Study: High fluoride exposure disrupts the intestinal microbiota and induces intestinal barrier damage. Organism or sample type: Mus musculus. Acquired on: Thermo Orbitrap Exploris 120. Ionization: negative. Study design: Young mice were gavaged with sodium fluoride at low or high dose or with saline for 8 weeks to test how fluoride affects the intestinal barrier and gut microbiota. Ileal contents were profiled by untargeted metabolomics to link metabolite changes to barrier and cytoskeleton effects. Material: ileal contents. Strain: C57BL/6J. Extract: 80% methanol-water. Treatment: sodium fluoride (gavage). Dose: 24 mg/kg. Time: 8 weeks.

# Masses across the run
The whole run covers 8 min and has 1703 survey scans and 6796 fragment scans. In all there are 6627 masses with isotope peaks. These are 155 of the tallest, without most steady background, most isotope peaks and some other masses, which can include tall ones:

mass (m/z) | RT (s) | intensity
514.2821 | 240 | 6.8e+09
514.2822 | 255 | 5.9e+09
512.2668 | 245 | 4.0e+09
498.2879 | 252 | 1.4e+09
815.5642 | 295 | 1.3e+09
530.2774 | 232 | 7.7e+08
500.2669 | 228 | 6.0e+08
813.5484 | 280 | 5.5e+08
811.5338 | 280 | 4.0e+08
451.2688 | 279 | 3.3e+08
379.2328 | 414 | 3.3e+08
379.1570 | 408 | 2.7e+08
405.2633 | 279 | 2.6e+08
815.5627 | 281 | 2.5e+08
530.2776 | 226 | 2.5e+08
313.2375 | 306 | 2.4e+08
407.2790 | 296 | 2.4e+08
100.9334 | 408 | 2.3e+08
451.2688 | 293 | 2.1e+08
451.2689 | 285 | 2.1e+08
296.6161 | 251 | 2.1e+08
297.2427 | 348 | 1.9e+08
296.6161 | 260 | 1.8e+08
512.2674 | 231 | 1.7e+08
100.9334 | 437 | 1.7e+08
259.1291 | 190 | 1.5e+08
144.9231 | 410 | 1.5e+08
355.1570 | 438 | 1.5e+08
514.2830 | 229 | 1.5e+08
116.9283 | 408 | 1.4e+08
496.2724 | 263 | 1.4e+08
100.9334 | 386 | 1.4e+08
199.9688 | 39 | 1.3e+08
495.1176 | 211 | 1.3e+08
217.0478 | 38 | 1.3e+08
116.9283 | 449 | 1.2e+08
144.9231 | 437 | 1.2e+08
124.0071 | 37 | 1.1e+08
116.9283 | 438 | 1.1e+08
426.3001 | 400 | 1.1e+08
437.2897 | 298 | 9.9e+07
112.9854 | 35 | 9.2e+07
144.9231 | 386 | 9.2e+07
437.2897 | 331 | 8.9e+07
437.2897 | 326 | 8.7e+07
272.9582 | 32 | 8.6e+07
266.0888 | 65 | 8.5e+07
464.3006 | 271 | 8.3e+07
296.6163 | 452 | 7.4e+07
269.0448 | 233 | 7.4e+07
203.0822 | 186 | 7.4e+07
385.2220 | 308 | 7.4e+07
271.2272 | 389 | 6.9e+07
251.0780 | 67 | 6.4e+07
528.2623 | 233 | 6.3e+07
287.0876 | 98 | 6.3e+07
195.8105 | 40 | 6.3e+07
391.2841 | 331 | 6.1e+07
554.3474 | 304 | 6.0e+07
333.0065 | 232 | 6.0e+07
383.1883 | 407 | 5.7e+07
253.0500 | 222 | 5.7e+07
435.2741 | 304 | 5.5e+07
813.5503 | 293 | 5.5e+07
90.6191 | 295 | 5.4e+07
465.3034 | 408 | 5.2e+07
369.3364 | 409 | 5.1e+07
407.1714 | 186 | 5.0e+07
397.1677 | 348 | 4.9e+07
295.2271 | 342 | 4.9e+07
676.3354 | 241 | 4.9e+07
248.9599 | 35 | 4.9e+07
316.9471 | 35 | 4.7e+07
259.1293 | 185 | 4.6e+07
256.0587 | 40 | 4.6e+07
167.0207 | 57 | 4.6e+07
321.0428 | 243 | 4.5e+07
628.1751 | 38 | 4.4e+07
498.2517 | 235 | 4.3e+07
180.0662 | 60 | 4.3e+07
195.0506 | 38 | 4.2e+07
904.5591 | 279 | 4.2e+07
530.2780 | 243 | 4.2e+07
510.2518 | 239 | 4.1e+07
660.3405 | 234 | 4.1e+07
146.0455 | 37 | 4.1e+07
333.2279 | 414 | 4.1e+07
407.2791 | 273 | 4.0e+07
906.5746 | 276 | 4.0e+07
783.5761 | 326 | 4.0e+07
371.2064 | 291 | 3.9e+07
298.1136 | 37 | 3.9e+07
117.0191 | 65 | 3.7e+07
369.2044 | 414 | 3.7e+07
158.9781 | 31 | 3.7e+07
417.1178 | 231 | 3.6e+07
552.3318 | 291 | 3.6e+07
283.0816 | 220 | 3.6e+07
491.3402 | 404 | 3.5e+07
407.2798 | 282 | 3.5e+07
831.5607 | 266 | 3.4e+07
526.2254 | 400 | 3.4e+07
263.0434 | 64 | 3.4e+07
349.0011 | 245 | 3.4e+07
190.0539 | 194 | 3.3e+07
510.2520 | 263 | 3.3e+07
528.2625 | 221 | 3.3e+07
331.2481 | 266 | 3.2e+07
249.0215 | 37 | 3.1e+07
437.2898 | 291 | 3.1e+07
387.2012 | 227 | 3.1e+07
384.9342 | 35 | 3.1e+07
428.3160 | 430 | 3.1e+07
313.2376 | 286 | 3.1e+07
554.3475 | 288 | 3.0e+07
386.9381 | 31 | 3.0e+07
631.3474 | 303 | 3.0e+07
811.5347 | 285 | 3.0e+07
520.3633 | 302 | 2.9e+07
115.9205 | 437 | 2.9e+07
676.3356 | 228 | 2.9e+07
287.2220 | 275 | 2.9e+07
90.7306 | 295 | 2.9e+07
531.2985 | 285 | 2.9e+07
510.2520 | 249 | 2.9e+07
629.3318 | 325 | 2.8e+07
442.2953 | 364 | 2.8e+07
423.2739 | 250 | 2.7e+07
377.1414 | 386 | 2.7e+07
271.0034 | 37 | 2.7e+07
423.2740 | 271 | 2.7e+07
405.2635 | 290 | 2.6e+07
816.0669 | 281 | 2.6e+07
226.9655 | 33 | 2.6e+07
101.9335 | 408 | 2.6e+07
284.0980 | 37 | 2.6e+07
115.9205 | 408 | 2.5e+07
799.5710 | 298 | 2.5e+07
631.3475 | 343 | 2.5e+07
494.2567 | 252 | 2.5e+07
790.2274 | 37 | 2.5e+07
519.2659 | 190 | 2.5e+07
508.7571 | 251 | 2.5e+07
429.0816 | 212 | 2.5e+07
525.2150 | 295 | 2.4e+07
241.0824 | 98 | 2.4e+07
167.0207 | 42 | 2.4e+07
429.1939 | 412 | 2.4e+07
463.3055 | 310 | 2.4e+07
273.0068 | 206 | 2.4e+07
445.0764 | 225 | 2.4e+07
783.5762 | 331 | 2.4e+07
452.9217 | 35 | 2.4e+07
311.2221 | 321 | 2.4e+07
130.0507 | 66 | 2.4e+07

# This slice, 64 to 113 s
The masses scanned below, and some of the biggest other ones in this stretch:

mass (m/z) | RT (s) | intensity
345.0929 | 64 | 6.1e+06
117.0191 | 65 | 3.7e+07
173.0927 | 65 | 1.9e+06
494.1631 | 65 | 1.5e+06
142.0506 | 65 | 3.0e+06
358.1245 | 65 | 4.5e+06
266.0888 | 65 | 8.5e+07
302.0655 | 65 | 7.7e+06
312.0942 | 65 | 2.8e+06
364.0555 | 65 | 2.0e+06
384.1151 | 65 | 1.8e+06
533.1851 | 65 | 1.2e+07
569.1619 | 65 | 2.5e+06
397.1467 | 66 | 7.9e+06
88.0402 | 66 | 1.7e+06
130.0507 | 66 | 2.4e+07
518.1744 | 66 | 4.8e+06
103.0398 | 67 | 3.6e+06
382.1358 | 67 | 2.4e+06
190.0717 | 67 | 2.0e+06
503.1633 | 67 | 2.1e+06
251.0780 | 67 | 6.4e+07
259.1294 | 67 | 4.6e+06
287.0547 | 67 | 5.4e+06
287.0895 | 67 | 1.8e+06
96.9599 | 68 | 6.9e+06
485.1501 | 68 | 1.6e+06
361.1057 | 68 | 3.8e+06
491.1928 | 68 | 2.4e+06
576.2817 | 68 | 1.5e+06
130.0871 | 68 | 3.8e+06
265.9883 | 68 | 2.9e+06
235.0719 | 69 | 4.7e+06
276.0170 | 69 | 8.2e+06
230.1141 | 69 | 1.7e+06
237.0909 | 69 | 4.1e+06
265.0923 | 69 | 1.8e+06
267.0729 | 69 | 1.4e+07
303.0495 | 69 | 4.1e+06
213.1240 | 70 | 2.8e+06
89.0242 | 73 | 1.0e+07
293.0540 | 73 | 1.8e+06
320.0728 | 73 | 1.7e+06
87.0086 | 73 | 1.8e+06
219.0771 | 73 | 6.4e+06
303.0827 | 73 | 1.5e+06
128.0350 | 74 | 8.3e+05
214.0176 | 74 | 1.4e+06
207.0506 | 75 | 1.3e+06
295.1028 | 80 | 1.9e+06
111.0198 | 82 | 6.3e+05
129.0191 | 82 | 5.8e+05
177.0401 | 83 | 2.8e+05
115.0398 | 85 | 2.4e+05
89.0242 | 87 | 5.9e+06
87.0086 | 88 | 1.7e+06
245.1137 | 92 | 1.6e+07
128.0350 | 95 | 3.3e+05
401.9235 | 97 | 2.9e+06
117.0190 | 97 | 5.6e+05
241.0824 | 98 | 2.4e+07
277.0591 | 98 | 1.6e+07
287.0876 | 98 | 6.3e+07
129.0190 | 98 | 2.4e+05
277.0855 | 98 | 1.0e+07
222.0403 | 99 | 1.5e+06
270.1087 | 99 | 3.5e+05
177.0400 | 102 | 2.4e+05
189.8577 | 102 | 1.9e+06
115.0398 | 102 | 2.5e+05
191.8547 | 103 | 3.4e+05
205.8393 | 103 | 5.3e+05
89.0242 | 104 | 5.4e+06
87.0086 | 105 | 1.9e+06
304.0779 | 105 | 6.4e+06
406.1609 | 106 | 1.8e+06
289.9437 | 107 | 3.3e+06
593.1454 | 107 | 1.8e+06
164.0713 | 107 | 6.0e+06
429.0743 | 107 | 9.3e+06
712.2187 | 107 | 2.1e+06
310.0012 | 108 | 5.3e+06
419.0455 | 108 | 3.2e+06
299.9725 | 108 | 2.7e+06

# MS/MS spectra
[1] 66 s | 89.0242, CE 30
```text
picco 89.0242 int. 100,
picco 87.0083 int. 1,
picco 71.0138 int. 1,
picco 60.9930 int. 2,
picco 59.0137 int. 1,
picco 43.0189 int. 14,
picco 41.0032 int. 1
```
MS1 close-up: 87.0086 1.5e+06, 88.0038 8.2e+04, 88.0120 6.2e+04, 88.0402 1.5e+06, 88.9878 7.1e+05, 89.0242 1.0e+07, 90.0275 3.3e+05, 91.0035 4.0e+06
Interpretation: Composition C3H5O3-; not identified further. May be an in-source fragment.
Peak formulas, by exact mass:
- m/z 89.0242 C3H5O3- precursor
- m/z 71.0138 C3H3O2- (H2O lost)
- m/z 60.9930 CHO3- (C2H4 lost)
- m/z 59.0137 C2H3O2- (CH2O lost)
- m/z 43.0189 C2H3O- (CH2O2 lost)
- m/z 41.0032 C2HO- (CH4O2 lost)

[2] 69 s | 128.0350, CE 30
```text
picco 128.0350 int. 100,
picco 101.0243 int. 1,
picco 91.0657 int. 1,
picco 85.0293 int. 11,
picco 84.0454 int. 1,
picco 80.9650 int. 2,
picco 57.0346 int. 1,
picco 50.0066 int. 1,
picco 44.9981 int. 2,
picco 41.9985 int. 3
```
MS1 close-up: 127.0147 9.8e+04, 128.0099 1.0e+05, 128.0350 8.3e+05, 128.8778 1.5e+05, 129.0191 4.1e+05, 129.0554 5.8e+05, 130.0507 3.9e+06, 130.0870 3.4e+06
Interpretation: Composition C5H6NO3-; not identified further.
Peak formulas, by exact mass:
- m/z 128.0350 C5H6NO3- precursor
- m/z 101.0243 C4H5O3- (HCN lost)
- m/z 85.0293 C4H5O2- (HNCO lost)
- m/z 84.0454 C4H6NO- (CO2 lost)
- m/z 57.0346 C3H5O- (C2HNO2 lost)
- m/z 44.9981 CHO2- (C4H5NO lost)
- m/z 41.9985 CNO- (C4H6O2 lost)

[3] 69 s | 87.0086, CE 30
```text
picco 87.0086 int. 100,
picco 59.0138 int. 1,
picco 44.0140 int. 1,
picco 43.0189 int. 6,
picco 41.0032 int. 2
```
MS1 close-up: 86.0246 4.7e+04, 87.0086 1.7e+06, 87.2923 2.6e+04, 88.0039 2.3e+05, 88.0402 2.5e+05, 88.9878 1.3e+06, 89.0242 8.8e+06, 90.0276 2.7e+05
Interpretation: Composition C3H3O3-; not identified further.
Peak formulas, by exact mass:
- m/z 87.0086 C3H3O3- precursor
- m/z 59.0138 C2H3O2- (CO lost)
- m/z 43.0189 C2H3O- (CO2 lost)
- m/z 41.0032 C2HO- (CH2O2 lost)

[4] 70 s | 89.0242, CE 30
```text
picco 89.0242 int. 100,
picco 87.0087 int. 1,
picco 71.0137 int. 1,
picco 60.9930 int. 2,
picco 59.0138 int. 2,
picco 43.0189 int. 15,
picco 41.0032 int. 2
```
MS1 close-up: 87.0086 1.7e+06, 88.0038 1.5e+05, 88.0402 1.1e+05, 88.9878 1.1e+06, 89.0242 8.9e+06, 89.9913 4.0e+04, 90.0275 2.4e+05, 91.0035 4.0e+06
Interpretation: Composition C3H5O3-; not identified further. May be an in-source fragment.
Peak formulas, by exact mass:
- m/z 89.0242 C3H5O3- precursor
- m/z 71.0137 C3H3O2- (H2O lost)
- m/z 60.9930 CHO3- (C2H4 lost)
- m/z 59.0138 C2H3O2- (CH2O lost)
- m/z 43.0189 C2H3O- (CH2O2 lost)
- m/z 41.0032 C2HO- (CH4O2 lost)

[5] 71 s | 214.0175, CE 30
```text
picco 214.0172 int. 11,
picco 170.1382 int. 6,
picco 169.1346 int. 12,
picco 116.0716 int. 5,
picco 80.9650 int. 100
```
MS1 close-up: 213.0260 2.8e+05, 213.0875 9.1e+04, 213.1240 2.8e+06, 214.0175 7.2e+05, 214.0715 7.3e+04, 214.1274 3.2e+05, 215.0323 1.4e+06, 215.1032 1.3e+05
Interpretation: Ion C8H8NO4S-, likely [M-H]- of C8H9NO4S; structure open.
Peak formulas, by exact mass:
- m/z 214.0172 C8H8NO4S- precursor
- m/z 80.9650 HO3S- (C8H7NO lost)

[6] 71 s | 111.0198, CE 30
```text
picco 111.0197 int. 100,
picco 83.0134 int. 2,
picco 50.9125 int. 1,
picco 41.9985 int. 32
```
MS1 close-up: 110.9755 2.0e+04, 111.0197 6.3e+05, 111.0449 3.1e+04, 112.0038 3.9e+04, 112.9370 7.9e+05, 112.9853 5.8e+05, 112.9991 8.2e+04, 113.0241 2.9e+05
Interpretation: Composition C4H3N2O2-; not identified further. May be an in-source fragment.
Peak formulas, by exact mass:
- m/z 111.0197 C4H3N2O2- precursor
- m/z 41.9985 CNO- (C3H3NO lost)

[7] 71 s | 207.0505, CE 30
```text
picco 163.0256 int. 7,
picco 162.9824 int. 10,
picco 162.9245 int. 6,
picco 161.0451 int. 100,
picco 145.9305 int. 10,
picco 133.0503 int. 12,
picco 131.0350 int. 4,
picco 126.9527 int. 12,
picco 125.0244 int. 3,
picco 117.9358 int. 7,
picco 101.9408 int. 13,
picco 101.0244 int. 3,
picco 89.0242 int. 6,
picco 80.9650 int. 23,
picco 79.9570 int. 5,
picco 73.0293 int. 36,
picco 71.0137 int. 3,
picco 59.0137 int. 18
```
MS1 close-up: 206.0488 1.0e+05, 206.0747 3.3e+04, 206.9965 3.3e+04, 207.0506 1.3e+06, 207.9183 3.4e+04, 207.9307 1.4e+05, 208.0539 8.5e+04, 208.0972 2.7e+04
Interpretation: Composition C7H11O7-; not identified further.
Peak formulas, by exact mass:
- m/z 161.0451 C6H9O5- (CH2O2 lost)
- m/z 133.0503 C5H9O4- (C2H2O3 lost)
- m/z 131.0350 C5H7O4- (C2H4O3 lost)
- m/z 89.0242 C3H5O3- (C4H6O4 lost)
- m/z 73.0293 C3H5O2- (C4H6O5 lost)
- m/z 59.0137 C2H3O2- (C5H8O5 lost)

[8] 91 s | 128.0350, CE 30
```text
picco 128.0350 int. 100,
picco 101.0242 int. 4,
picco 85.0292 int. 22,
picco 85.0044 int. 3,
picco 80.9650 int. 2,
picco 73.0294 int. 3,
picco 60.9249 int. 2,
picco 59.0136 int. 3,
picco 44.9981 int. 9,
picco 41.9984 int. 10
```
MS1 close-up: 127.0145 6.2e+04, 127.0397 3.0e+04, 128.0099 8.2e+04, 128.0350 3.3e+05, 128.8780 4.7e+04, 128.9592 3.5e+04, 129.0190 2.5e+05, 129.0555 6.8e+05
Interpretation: Composition C5H6NO3-; not identified further. May be an in-source fragment.
Peak formulas, by exact mass:
- m/z 128.0350 C5H6NO3- precursor
- m/z 101.0242 C4H5O3- (HCN lost)
- m/z 85.0292 C4H5O2- (HNCO lost)
- m/z 73.0294 C3H5O2- (C2HNO lost)
- m/z 59.0136 C2H3O2- (C3H3NO lost)
- m/z 44.9981 CHO2- (C4H5NO lost)
- m/z 41.9984 CNO- (C4H6O2 lost)

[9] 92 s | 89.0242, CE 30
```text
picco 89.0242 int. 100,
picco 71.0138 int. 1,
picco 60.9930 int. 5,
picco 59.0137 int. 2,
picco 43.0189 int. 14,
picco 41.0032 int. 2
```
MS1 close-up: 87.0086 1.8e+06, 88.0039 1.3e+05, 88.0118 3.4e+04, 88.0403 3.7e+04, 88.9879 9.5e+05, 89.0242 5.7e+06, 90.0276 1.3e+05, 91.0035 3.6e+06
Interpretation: Composition C3H5O3-; not identified further. May be an in-source fragment.
Peak formulas, by exact mass:
- m/z 89.0242 C3H5O3- precursor
- m/z 71.0138 C3H3O2- (H2O lost)
- m/z 60.9930 CHO3- (C2H4 lost)
- m/z 59.0137 C2H3O2- (CH2O lost)
- m/z 43.0189 C2H3O- (CH2O2 lost)
- m/z 41.0032 C2HO- (CH4O2 lost)

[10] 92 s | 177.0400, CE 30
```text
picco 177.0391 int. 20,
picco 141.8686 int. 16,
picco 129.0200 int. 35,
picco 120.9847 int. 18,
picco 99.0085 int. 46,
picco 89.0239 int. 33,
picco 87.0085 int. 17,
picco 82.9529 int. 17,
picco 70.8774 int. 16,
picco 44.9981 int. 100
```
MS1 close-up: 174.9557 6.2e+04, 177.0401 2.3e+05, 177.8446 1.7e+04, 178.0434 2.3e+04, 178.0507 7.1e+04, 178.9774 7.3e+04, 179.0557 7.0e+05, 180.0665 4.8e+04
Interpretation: Composition C6H9O6-; not identified further.
Peak formulas, by exact mass:
- m/z 177.0391 C6H9O6- precursor
- m/z 129.0200 C5H5O4- (CH4O2 lost)
- m/z 99.0085 C4H3O3- (C2H6O3 lost)
- m/z 89.0239 C3H5O3- (C3H4O3 lost)
- m/z 87.0085 C3H3O3- (C3H6O3 lost)
- m/z 44.9981 CHO2- (C5H8O4 lost)

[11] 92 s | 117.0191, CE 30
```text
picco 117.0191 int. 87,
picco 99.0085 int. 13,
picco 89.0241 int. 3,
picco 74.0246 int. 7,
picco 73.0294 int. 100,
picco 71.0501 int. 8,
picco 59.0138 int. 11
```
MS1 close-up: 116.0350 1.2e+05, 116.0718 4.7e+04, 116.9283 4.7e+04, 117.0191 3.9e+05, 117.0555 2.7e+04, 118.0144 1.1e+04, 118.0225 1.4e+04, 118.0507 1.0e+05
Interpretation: Composition C4H5O4-; not identified further.
Peak formulas, by exact mass:
- m/z 117.0191 C4H5O4- precursor
- m/z 99.0085 C4H3O3- (H2O lost)
- m/z 73.0294 C3H5O2- (CO2 lost)
- m/z 59.0138 C2H3O2- (C2H2O2 lost)

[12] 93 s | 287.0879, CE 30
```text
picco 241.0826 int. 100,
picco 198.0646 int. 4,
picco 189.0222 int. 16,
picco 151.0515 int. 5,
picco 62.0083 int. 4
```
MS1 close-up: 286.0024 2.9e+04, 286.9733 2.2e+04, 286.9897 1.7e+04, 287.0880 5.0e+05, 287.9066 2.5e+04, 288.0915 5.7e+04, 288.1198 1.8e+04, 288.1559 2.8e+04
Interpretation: Composition C11H15N2O7-; not identified further.
Peak formulas, by exact mass:
- m/z 241.0826 C10H13N2O5- (CH2O2 lost)
- m/z 151.0515 C7H7N2O2- (C4H8O5 lost)

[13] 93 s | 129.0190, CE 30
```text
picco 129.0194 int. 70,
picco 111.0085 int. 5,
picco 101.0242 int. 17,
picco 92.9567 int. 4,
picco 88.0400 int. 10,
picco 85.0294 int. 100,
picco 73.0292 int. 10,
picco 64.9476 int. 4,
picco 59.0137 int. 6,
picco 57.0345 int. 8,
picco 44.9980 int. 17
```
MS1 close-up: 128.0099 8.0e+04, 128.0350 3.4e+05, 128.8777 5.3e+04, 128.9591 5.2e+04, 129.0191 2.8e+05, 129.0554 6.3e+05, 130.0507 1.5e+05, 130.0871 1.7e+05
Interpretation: Composition C5H5O4-; not identified further. May be an in-source fragment.
Peak formulas, by exact mass:
- m/z 129.0194 C5H5O4- precursor
- m/z 111.0085 C5H3O3- (H2O lost)
- m/z 101.0242 C4H5O3- (CO lost)
- m/z 85.0294 C4H5O2- (CO2 lost)
- m/z 73.0292 C3H5O2- (C2O2 lost)
- m/z 59.0137 C2H3O2- (C3H2O2 lost)
- m/z 57.0345 C3H5O- (C2O3 lost)
- m/z 44.9980 CHO2- (C4H4O2 lost)

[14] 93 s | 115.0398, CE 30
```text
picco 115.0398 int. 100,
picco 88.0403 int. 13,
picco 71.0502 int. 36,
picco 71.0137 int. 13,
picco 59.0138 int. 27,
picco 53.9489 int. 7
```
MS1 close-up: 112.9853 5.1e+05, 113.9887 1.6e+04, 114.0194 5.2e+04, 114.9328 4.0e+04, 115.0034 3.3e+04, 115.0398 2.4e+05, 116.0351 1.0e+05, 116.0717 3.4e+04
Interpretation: Ion C5H7O3-, likely [M-H]- of C5H8O3; structure open.
Ranked candidates for C5H8O3 [M-H]-:
- 4-hydroxypent-2-enoic acid, CC(O)C=CC(=O)O: 12%
- 5-oxopentanoate, O=CCCCC(=O)O: 10%
- 5-hydroxypent-4-enoic acid, O=C(O)CCC=CO (in silico): 7%
- Levulinic acid, CC(=O)CCC(=O)O: 6%
- not listed: 65%
Peak formulas, by exact mass:
- m/z 115.0398 C5H7O3- precursor
- m/z 71.0502 C4H7O- (CO2 lost)
- m/z 71.0137 C3H3O2- (C2H4O lost)
- m/z 59.0138 C2H3O2- (C3H4O lost)

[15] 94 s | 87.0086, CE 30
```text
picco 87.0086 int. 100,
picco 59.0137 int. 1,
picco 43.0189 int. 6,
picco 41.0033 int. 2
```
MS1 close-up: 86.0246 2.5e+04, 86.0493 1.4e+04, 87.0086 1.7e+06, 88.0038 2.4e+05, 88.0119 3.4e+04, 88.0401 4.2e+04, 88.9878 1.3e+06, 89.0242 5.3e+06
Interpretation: Composition C3H3O3-; not identified further.
Peak formulas, by exact mass:
- m/z 87.0086 C3H3O3- precursor
- m/z 59.0137 C2H3O2- (CO lost)
- m/z 43.0189 C2H3O- (CO2 lost)
- m/z 41.0033 C2HO- (CH2O2 lost)

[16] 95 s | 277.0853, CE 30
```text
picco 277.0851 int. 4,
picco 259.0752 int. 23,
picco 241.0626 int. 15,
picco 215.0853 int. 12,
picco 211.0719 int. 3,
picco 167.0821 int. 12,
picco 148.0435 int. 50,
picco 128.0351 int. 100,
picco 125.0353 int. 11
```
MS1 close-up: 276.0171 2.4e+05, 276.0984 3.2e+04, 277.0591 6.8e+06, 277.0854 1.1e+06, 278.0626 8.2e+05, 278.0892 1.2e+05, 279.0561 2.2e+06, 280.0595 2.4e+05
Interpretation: gamma-Glutamylmethionine, C10H18N2O5S, [M-H]-, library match (level 2). SMILES CSCCC(NC(=O)CCC(N)C(=O)O)C(=O)O.
Peak formulas, by exact mass:
- m/z 277.0851 C10H17N2O5S- precursor
- m/z 259.0752 C10H15N2O4S- (H2O lost)
- m/z 215.0853 C9H15N2O2S- (CH2O3 lost)
- m/z 211.0719 C9H11N2O4-
- m/z 167.0821 C8H11N2O2- (C2H6O3S lost)
- m/z 148.0435 C5H10NO2S- (C5H7NO3 lost)
- m/z 128.0351 C5H6NO3- (C5H11NO2S lost)

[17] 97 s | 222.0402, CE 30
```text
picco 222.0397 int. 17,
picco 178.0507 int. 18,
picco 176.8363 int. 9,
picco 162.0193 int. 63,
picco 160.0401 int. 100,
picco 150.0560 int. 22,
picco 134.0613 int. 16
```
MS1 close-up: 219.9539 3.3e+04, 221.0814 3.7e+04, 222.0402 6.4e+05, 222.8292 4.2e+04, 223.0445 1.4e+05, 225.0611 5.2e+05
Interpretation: Composition C10H8NO5-; not identified further.
Peak formulas, by exact mass:
- m/z 222.0397 C10H8NO5- precursor
- m/z 178.0507 C9H8NO3- (CO2 lost)
- m/z 160.0401 C9H6NO2- (CH2O3 lost)
- m/z 150.0560 C8H8NO2- (C2O3 lost)
- m/z 134.0613 C8H8NO- (C2O4 lost)

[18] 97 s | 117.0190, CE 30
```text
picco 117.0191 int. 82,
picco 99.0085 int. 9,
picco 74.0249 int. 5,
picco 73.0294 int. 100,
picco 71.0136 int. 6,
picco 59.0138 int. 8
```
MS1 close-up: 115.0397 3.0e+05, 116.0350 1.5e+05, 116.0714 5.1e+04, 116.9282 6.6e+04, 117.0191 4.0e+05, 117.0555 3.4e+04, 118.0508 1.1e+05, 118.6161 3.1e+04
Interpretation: Composition C4H5O4-; not identified further.
Peak formulas, by exact mass:
- m/z 117.0191 C4H5O4- precursor
- m/z 99.0085 C4H3O3- (H2O lost)
- m/z 73.0294 C3H5O2- (CO2 lost)
- m/z 71.0136 C3H3O2- (CH2O2 lost)
- m/z 59.0138 C2H3O2- (C2H2O2 lost)

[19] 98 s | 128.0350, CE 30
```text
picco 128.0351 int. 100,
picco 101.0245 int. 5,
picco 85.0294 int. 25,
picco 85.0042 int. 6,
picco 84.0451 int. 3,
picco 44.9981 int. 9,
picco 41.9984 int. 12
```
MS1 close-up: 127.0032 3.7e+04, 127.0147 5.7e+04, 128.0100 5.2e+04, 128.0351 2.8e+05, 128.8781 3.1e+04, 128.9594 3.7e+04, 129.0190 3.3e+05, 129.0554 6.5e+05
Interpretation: Composition C5H6NO3-; not identified further. May be an in-source fragment.
Peak formulas, by exact mass:
- m/z 128.0351 C5H6NO3- precursor
- m/z 101.0245 C4H5O3- (HCN lost)
- m/z 85.0294 C4H5O2- (HNCO lost)
- m/z 84.0451 C4H6NO- (CO2 lost)
- m/z 44.9981 CHO2- (C4H5NO lost)
- m/z 41.9984 CNO- (C4H6O2 lost)

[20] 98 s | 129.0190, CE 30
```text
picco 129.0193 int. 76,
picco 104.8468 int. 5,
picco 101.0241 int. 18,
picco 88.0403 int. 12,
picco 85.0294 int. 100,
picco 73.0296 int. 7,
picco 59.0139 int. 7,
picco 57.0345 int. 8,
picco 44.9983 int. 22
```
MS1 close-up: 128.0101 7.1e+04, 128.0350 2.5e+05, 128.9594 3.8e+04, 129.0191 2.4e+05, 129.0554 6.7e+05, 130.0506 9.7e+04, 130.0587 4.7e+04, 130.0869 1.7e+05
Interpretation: Ion C5H5O4-, likely [M-H]- of C5H6O4; structure open.
Ranked candidates for C5H6O4 [M-H]-:
- Citraconic acid, CC(=CC(=O)O)C(=O)O: 33%
- 2-methyl-3,4-dioxobutanoic acid, CC(C(=O)O)C(=O)C=O: 7%
- O=C1CCC(C(=O)O)O1: 4%
- 2,5-dioxopentanoic acid, O=CCCC(=O)C(=O)O: 4%
- not listed: 52%
Peak formulas, by exact mass:
- m/z 129.0193 C5H5O4- precursor
- m/z 101.0241 C4H5O3- (CO lost)
- m/z 85.0294 C4H5O2- (CO2 lost)
- m/z 73.0296 C3H5O2- (C2O2 lost)
- m/z 59.0139 C2H3O2- (C3H2O2 lost)
- m/z 57.0345 C3H5O- (C2O3 lost)
- m/z 44.9983 CHO2- (C4H4O2 lost)

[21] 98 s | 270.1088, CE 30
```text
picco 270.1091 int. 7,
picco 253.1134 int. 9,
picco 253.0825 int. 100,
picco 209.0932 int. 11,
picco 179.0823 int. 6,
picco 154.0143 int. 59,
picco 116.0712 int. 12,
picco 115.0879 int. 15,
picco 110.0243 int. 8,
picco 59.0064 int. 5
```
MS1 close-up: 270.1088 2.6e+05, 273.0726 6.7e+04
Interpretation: Tentative composition C11H16N3O5-. Likely class: Carboxylic acids and derivatives.
Peak formulas, by exact mass:
- m/z 270.1091 C11H16N3O5- precursor
- m/z 253.0825 C11H13N2O5- (NH3 lost)
- m/z 209.0932 C10H13N2O3- (CH3NO2 lost)
- m/z 179.0823 C9H11N2O2- (C2H5NO3 lost)
- m/z 154.0143 C6H4NO4- (C5H12N2O lost)
- m/z 116.0712 C5H10NO2- (C6H6N2O3 lost)
- m/z 115.0879 C5H11N2O- (C6H5NO4 lost)
- m/z 110.0243 C5H4NO2- (C6H12N2O3 lost)

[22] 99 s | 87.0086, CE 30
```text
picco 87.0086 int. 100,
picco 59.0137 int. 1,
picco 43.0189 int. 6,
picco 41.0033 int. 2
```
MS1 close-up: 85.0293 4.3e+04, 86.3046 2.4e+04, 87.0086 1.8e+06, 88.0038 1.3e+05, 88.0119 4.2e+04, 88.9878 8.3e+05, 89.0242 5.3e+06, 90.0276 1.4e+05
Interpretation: Composition C3H3O3-; not identified further.
Peak formulas, by exact mass:
- m/z 87.0086 C3H3O3- precursor
- m/z 59.0137 C2H3O2- (CO lost)
- m/z 43.0189 C2H3O- (CO2 lost)
- m/z 41.0033 C2HO- (CH2O2 lost)

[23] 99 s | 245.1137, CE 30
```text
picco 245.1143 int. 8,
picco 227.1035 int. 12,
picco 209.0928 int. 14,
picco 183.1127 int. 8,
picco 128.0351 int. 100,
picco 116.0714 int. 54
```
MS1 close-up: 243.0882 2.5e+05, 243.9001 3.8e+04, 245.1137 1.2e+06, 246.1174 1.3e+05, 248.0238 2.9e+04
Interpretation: Composition C10H17N2O5-; not identified further. Likely class: Carboxylic acids and derivatives.
Peak formulas, by exact mass:
- m/z 245.1143 C10H17N2O5- precursor
- m/z 227.1035 C10H15N2O4- (H2O lost)
- m/z 209.0928 C10H13N2O3- (2 H2O lost)
- m/z 183.1127 C9H15N2O2- (CH2O3 lost)
- m/z 128.0351 C5H6NO3- (C5H11NO2 lost)
- m/z 116.0714 C5H10NO2- (C5H7NO3 lost)

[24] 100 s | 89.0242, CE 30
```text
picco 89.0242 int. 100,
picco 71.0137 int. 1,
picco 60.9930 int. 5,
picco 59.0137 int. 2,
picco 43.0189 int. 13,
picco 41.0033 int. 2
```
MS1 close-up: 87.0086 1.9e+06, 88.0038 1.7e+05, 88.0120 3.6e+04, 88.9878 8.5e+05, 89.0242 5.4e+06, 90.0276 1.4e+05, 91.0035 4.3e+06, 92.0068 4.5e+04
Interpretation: Composition C3H5O3-; not identified further.
Peak formulas, by exact mass:
- m/z 89.0242 C3H5O3- precursor
- m/z 71.0137 C3H3O2- (H2O lost)
- m/z 60.9930 CHO3- (C2H4 lost)
- m/z 59.0137 C2H3O2- (CH2O lost)
- m/z 43.0189 C2H3O- (CH2O2 lost)
- m/z 41.0033 C2HO- (CH4O2 lost)

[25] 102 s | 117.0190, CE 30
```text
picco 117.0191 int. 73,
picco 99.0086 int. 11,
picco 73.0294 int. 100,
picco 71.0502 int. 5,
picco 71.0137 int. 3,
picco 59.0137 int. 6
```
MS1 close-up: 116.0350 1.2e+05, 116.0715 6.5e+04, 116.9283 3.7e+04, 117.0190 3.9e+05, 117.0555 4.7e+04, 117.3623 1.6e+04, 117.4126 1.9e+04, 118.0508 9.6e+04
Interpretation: Composition C4H5O4-; not identified further.
Peak formulas, by exact mass:
- m/z 117.0191 C4H5O4- precursor
- m/z 99.0086 C4H3O3- (H2O lost)
- m/z 73.0294 C3H5O2- (CO2 lost)
- m/z 59.0137 C2H3O2- (C2H2O2 lost)

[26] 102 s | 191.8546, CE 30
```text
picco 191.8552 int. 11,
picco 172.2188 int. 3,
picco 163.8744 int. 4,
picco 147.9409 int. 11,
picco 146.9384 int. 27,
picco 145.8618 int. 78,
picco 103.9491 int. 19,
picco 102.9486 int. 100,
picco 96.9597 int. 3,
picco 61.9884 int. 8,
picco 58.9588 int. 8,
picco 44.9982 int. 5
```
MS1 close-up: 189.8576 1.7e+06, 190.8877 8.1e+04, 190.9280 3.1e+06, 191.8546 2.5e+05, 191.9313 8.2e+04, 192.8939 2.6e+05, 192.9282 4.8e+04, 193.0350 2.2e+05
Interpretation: Reads as inorganic or metal-containing ion.

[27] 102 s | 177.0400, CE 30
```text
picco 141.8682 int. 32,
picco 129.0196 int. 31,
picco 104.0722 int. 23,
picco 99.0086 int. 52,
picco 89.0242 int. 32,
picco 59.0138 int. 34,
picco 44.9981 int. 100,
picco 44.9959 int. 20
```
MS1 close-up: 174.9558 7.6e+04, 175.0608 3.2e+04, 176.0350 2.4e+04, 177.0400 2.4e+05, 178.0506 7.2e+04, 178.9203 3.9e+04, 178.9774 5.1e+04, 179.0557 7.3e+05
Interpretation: Composition C6H9O6-; not identified further.
Peak formulas, by exact mass:
- m/z 129.0196 C5H5O4- (CH4O2 lost)
- m/z 99.0086 C4H3O3- (C2H6O3 lost)
- m/z 89.0242 C3H5O3- (C3H4O3 lost)
- m/z 59.0138 C2H3O2- (C4H6O4 lost)
- m/z 44.9981 CHO2- (C5H8O4 lost)

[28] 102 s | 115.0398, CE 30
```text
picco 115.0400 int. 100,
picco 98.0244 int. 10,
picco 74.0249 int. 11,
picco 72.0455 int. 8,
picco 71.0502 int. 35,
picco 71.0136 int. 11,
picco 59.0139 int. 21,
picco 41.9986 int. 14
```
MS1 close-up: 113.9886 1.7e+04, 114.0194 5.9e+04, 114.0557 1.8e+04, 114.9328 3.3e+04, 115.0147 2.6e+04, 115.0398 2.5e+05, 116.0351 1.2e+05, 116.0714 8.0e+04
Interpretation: Ion C5H7O3-, likely [M-H]- of C5H8O3; structure open. Likely class: Fatty Acyls.
Ranked candidates for C5H8O3 [M-H]-:
- 5-oxopentanoate, O=CCCCC(=O)O: 57%
- Levulinic acid, CC(=O)CCC(=O)O: 4%
- not listed: 39%
Peak formulas, by exact mass:
- m/z 115.0400 C5H7O3- precursor
- m/z 71.0502 C4H7O- (CO2 lost)
- m/z 71.0136 C3H3O2- (C2H4O lost)
- m/z 59.0139 C2H3O2- (C3H4O lost)

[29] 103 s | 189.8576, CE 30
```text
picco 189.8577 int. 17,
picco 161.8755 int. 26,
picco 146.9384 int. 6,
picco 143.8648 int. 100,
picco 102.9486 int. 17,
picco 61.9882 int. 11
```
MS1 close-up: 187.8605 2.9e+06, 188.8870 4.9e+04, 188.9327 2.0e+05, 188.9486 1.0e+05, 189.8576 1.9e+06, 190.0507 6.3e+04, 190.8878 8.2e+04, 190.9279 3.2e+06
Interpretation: Reads as inorganic or metal-containing ion. This scan alone may not settle the call.

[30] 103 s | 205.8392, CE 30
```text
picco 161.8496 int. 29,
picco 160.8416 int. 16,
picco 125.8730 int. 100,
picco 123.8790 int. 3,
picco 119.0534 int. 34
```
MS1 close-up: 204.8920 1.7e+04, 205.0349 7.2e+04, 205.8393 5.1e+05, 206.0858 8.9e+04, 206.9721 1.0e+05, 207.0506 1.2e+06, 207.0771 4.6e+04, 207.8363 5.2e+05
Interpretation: Reads as inorganic or metal-containing ion.

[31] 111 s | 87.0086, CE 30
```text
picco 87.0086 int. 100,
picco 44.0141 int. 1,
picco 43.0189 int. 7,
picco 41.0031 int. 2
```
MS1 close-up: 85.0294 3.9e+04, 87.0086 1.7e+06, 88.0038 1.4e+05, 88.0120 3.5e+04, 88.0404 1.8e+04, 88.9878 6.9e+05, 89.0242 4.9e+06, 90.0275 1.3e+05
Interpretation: Composition C3H3O3-; not identified further.
Peak formulas, by exact mass:
- m/z 87.0086 C3H3O3- precursor
- m/z 43.0189 C2H3O- (CO2 lost)
- m/z 41.0031 C2HO- (CH2O2 lost)

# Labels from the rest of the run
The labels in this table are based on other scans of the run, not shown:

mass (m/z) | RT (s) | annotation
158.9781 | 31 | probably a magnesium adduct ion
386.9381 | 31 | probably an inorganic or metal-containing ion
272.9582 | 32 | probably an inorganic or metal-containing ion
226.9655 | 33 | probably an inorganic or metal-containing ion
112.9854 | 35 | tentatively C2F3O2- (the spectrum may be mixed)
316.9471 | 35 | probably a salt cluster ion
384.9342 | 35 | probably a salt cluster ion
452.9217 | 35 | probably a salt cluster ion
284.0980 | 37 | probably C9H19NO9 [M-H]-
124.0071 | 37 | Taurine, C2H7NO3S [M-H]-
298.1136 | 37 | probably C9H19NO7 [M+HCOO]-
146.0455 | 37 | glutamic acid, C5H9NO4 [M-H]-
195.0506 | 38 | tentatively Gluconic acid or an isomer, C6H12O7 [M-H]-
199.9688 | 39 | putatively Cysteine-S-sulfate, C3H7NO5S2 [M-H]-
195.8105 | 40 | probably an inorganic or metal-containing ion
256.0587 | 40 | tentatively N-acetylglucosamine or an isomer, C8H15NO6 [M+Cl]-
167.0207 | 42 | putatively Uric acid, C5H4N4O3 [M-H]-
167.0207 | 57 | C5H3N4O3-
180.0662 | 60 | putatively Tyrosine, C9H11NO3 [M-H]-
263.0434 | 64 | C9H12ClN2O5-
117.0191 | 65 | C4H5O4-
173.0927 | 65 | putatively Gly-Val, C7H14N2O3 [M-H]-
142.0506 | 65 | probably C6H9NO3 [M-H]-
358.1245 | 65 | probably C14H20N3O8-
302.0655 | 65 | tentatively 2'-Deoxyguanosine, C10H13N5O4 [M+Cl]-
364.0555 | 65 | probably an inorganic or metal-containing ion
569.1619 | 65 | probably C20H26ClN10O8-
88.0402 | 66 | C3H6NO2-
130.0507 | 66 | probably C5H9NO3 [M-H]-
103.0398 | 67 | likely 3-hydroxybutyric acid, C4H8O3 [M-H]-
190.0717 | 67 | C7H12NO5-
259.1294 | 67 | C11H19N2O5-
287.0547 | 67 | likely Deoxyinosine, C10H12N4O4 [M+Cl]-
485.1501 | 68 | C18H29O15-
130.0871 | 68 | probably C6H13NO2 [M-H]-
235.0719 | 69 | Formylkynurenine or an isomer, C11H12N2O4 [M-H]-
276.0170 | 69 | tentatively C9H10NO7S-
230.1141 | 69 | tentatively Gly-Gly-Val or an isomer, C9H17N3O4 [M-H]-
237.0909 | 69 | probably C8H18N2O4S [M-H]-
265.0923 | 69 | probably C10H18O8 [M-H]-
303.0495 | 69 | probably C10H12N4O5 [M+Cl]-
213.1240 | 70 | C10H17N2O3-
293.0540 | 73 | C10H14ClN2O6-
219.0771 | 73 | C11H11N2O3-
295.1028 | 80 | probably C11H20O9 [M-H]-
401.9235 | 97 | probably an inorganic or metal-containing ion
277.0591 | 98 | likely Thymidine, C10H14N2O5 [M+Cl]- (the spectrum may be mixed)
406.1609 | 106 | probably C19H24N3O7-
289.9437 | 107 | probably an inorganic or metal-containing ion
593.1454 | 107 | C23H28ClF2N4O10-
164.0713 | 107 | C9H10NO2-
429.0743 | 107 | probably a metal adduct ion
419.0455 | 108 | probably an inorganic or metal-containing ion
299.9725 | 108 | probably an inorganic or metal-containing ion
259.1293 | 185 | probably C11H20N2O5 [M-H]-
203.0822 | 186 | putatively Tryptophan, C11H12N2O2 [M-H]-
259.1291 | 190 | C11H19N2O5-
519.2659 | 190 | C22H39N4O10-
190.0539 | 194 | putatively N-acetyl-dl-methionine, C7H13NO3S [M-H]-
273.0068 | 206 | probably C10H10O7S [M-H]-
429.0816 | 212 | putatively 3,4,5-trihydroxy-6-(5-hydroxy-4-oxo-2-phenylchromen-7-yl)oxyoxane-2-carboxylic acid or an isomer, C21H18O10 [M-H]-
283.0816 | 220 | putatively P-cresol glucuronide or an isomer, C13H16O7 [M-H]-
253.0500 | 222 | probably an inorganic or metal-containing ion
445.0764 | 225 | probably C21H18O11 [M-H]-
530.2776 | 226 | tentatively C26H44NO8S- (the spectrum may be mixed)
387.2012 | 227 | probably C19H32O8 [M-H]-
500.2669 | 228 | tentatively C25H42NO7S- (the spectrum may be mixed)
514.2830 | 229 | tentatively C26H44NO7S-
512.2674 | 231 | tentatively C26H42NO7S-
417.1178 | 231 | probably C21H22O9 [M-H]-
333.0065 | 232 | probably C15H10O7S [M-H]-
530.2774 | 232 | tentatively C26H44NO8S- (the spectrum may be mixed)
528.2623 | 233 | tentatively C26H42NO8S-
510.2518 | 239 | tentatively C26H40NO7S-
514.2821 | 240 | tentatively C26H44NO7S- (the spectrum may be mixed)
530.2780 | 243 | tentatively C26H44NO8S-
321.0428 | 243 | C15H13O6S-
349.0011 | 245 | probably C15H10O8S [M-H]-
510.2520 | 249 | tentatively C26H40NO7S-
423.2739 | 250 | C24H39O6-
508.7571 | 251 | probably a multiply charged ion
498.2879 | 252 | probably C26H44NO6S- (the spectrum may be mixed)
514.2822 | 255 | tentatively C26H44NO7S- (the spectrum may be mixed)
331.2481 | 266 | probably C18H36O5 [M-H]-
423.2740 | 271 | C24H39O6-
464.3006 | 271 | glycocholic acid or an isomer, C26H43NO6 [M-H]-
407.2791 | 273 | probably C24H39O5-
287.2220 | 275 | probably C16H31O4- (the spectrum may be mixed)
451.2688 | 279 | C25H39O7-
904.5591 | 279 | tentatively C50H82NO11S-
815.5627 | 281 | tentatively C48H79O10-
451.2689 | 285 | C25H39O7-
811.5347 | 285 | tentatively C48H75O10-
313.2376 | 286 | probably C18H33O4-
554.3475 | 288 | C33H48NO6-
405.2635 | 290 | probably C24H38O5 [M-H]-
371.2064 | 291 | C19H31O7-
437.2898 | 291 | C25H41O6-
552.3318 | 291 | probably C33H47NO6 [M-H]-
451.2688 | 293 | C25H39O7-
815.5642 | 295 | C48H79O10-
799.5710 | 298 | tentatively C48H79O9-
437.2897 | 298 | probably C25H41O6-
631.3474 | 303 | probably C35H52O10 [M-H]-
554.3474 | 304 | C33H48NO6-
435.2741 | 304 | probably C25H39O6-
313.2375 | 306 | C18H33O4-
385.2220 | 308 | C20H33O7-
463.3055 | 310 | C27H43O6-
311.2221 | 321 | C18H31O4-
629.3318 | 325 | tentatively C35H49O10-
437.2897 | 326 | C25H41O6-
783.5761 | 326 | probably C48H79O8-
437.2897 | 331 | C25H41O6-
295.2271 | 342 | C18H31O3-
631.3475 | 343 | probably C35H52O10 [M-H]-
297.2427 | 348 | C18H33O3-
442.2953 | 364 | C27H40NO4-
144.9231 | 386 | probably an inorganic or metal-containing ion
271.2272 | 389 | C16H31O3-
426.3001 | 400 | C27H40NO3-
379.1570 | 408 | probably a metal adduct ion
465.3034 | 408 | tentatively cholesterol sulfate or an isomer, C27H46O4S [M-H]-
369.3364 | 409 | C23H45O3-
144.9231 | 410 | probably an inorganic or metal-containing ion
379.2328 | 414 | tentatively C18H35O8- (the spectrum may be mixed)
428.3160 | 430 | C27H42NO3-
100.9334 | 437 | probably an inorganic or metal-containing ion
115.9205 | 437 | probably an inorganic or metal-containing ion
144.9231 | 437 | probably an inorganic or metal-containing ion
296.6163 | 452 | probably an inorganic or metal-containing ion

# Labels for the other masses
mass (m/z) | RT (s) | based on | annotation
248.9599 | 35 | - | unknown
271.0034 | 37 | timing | probably [2M+Na-2H]- of the molecule that gives 124.0071 (Taurine)
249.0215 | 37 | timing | probably [2M-H]- of the molecule that gives 124.0071 (Taurine)
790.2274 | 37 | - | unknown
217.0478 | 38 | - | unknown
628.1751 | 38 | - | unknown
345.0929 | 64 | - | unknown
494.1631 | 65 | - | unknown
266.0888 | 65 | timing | probably [M-H]- of the molecule that gives 302.0655 (tentatively 2'-Deoxyguanosine)
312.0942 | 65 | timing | probably [M+HCOO]- of the molecule that gives 302.0655 (tentatively 2'-Deoxyguanosine)
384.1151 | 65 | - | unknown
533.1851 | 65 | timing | probably [2M-H]- of the molecule that gives 302.0655 (tentatively 2'-Deoxyguanosine)
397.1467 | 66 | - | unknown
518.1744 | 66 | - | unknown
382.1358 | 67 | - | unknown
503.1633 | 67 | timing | probably [2M-H]- of the molecule that gives 287.0547 (likely Deoxyinosine)
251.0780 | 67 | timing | probably [M-H]- of the molecule that gives 287.0547 (likely Deoxyinosine)
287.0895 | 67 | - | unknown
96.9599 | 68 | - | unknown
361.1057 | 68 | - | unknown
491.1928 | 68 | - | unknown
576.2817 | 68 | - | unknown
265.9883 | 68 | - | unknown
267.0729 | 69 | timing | probably [M-H]- of the molecule that gives 303.0495 (C10H12N4O5)
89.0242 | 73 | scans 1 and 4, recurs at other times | C3H5O3- (perhaps background, or a peak's tail)
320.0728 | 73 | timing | probably [M+NO3]- of the molecule that gives 293.0540 (C10H14N2O6)
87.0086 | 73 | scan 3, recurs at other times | C3H3O3- (perhaps background, or a peak's tail)
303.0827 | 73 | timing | probably [M+HCOO]- of the molecule that gives 293.0540 (C10H14N2O6)
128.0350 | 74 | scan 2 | C5H6NO3-
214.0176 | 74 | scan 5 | probably C8H9NO4S [M-H]-
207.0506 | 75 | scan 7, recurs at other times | C7H11O7- (perhaps background, or a peak's tail)
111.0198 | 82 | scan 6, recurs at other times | C4H3N2O2- (perhaps background, or a peak's tail)
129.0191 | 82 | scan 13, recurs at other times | C5H5O4- (perhaps background, or a peak's tail)
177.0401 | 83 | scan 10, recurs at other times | C6H9O6- (perhaps background, or a peak's tail)
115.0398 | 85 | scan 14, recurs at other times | probably C5H8O3 [M-H]- (perhaps background, or a peak's tail)
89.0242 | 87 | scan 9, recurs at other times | C3H5O3- (perhaps background, or a peak's tail)
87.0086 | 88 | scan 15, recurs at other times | C3H3O3- (perhaps background, or a peak's tail)
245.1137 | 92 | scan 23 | C10H17N2O5-
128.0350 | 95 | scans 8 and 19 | C5H6NO3-
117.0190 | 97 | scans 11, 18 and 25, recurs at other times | C4H5O4- (perhaps background, or a peak's tail)
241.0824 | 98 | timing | probably [M-H]- of the molecule that gives 277.0591 (likely Thymidine)
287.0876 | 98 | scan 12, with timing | probably [M+HCOO]- of the molecule that gives 277.0591 (likely Thymidine)
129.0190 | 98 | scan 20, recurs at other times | probably C5H6O4 [M-H]- (perhaps background, or a peak's tail)
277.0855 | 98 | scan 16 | putatively gamma-Glutamylmethionine, C10H18N2O5S [M-H]-
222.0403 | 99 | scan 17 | C10H8NO5-
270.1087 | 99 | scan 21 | tentatively C11H16N3O5-
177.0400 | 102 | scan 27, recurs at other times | C6H9O6- (perhaps background, or a peak's tail)
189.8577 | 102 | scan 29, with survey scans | probably an isotope peak of 187.8606
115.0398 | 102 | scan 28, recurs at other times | probably C5H8O3 [M-H]- (perhaps background, or a peak's tail)
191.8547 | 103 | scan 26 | probably an inorganic or metal-containing ion
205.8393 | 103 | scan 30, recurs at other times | probably an inorganic or metal-containing ion (perhaps background, or a peak's tail)
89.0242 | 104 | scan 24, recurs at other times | C3H5O3- (perhaps background, or a peak's tail)
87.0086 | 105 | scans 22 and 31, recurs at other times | C3H3O3- (perhaps background, or a peak's tail)
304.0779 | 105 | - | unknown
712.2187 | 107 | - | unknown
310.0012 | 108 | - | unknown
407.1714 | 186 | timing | probably [2M-H]- of the molecule that gives 203.0822 (putatively Tryptophan)
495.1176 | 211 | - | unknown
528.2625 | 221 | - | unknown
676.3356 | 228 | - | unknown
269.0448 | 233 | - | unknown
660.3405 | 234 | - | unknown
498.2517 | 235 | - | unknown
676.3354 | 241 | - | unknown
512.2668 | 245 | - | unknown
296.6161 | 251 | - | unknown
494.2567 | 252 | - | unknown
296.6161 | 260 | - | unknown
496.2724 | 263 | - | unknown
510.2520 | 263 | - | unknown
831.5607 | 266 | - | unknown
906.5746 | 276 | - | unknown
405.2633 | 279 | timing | probably [M-H]- of the molecule that gives 451.2688 (C24H38O5)
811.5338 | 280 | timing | probably [2M-H]- of the molecule that gives 451.2688 (C24H38O5)
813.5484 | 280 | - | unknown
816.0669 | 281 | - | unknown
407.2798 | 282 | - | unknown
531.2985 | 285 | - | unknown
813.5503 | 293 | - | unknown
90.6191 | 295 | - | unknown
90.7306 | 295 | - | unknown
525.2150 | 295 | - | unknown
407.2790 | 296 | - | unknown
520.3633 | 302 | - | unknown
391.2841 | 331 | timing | probably [M-H]- of the molecule that gives 437.2897 (C24H40O4)
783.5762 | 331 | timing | probably [2M-H]- of the molecule that gives 437.2897 (C24H40O4)
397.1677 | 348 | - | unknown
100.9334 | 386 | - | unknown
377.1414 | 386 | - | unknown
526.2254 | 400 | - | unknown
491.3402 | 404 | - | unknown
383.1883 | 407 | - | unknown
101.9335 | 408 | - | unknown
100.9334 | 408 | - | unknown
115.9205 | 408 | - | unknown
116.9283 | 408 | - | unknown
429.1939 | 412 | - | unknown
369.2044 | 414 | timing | probably [M+Cl]- of the molecule that gives 379.2328 (tentatively C17H34O6)
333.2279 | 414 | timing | probably [M-H]- of the molecule that gives 379.2328 (tentatively C17H34O6)
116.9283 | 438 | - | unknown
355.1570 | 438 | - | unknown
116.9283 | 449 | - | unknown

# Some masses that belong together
- At 37 s, 3 masses probably come from one molecule, Taurine (C2H7NO3S): 124.0071 [M-H]-, 249.0215 [2M-H]- and 271.0034 [2M+Na-2H]-.
- At 65 s, 4 masses probably come from one molecule, tentatively 2'-Deoxyguanosine (C10H13N5O4): 302.0655 [M+Cl]-, 266.0888 [M-H]-, 312.0942 [M+HCOO]- and 533.1851 [2M-H]-.
- At 67 s, 3 masses probably come from one molecule, likely Deoxyinosine (C10H12N4O4): 287.0547 [M+Cl]-, 251.0780 [M-H]- and 503.1633 [2M-H]-.
- At 69 s, 2 masses probably come from one molecule, C10H12N4O5: 303.0495 [M+Cl]- and 267.0729 [M-H]-.
- At 73 s, 3 masses probably come from one molecule, C10H14N2O6: 293.0540 [M+Cl]-, 303.0827 [M+HCOO]- and 320.0728 [M+NO3]-.
- At 98 s, 3 masses probably come from one molecule, likely Thymidine (C10H14N2O5): 277.0591 [M+Cl]-, 241.0824 [M-H]- and 287.0876 [M+HCOO]-.
- At 186 s, 2 masses probably come from one molecule, putatively Tryptophan (C11H12N2O2): 203.0822 [M-H]- and 407.1714 [2M-H]-.
- At 279 s, 3 masses probably come from one molecule, C24H38O5: 451.2688 [M+HCOO]-, 405.2633 [M-H]- and 811.5338 [2M-H]-.
- At 331 s, 3 masses probably come from one molecule, C24H40O4: 437.2897 [M+HCOO]-, 391.2841 [M-H]- and 783.5762 [2M-H]-.
- At 414 s, 3 masses probably come from one molecule, C17H34O6: 379.2328 [M+HCOO]-, 333.2279 [M-H]- and 369.2044 [M+Cl]-.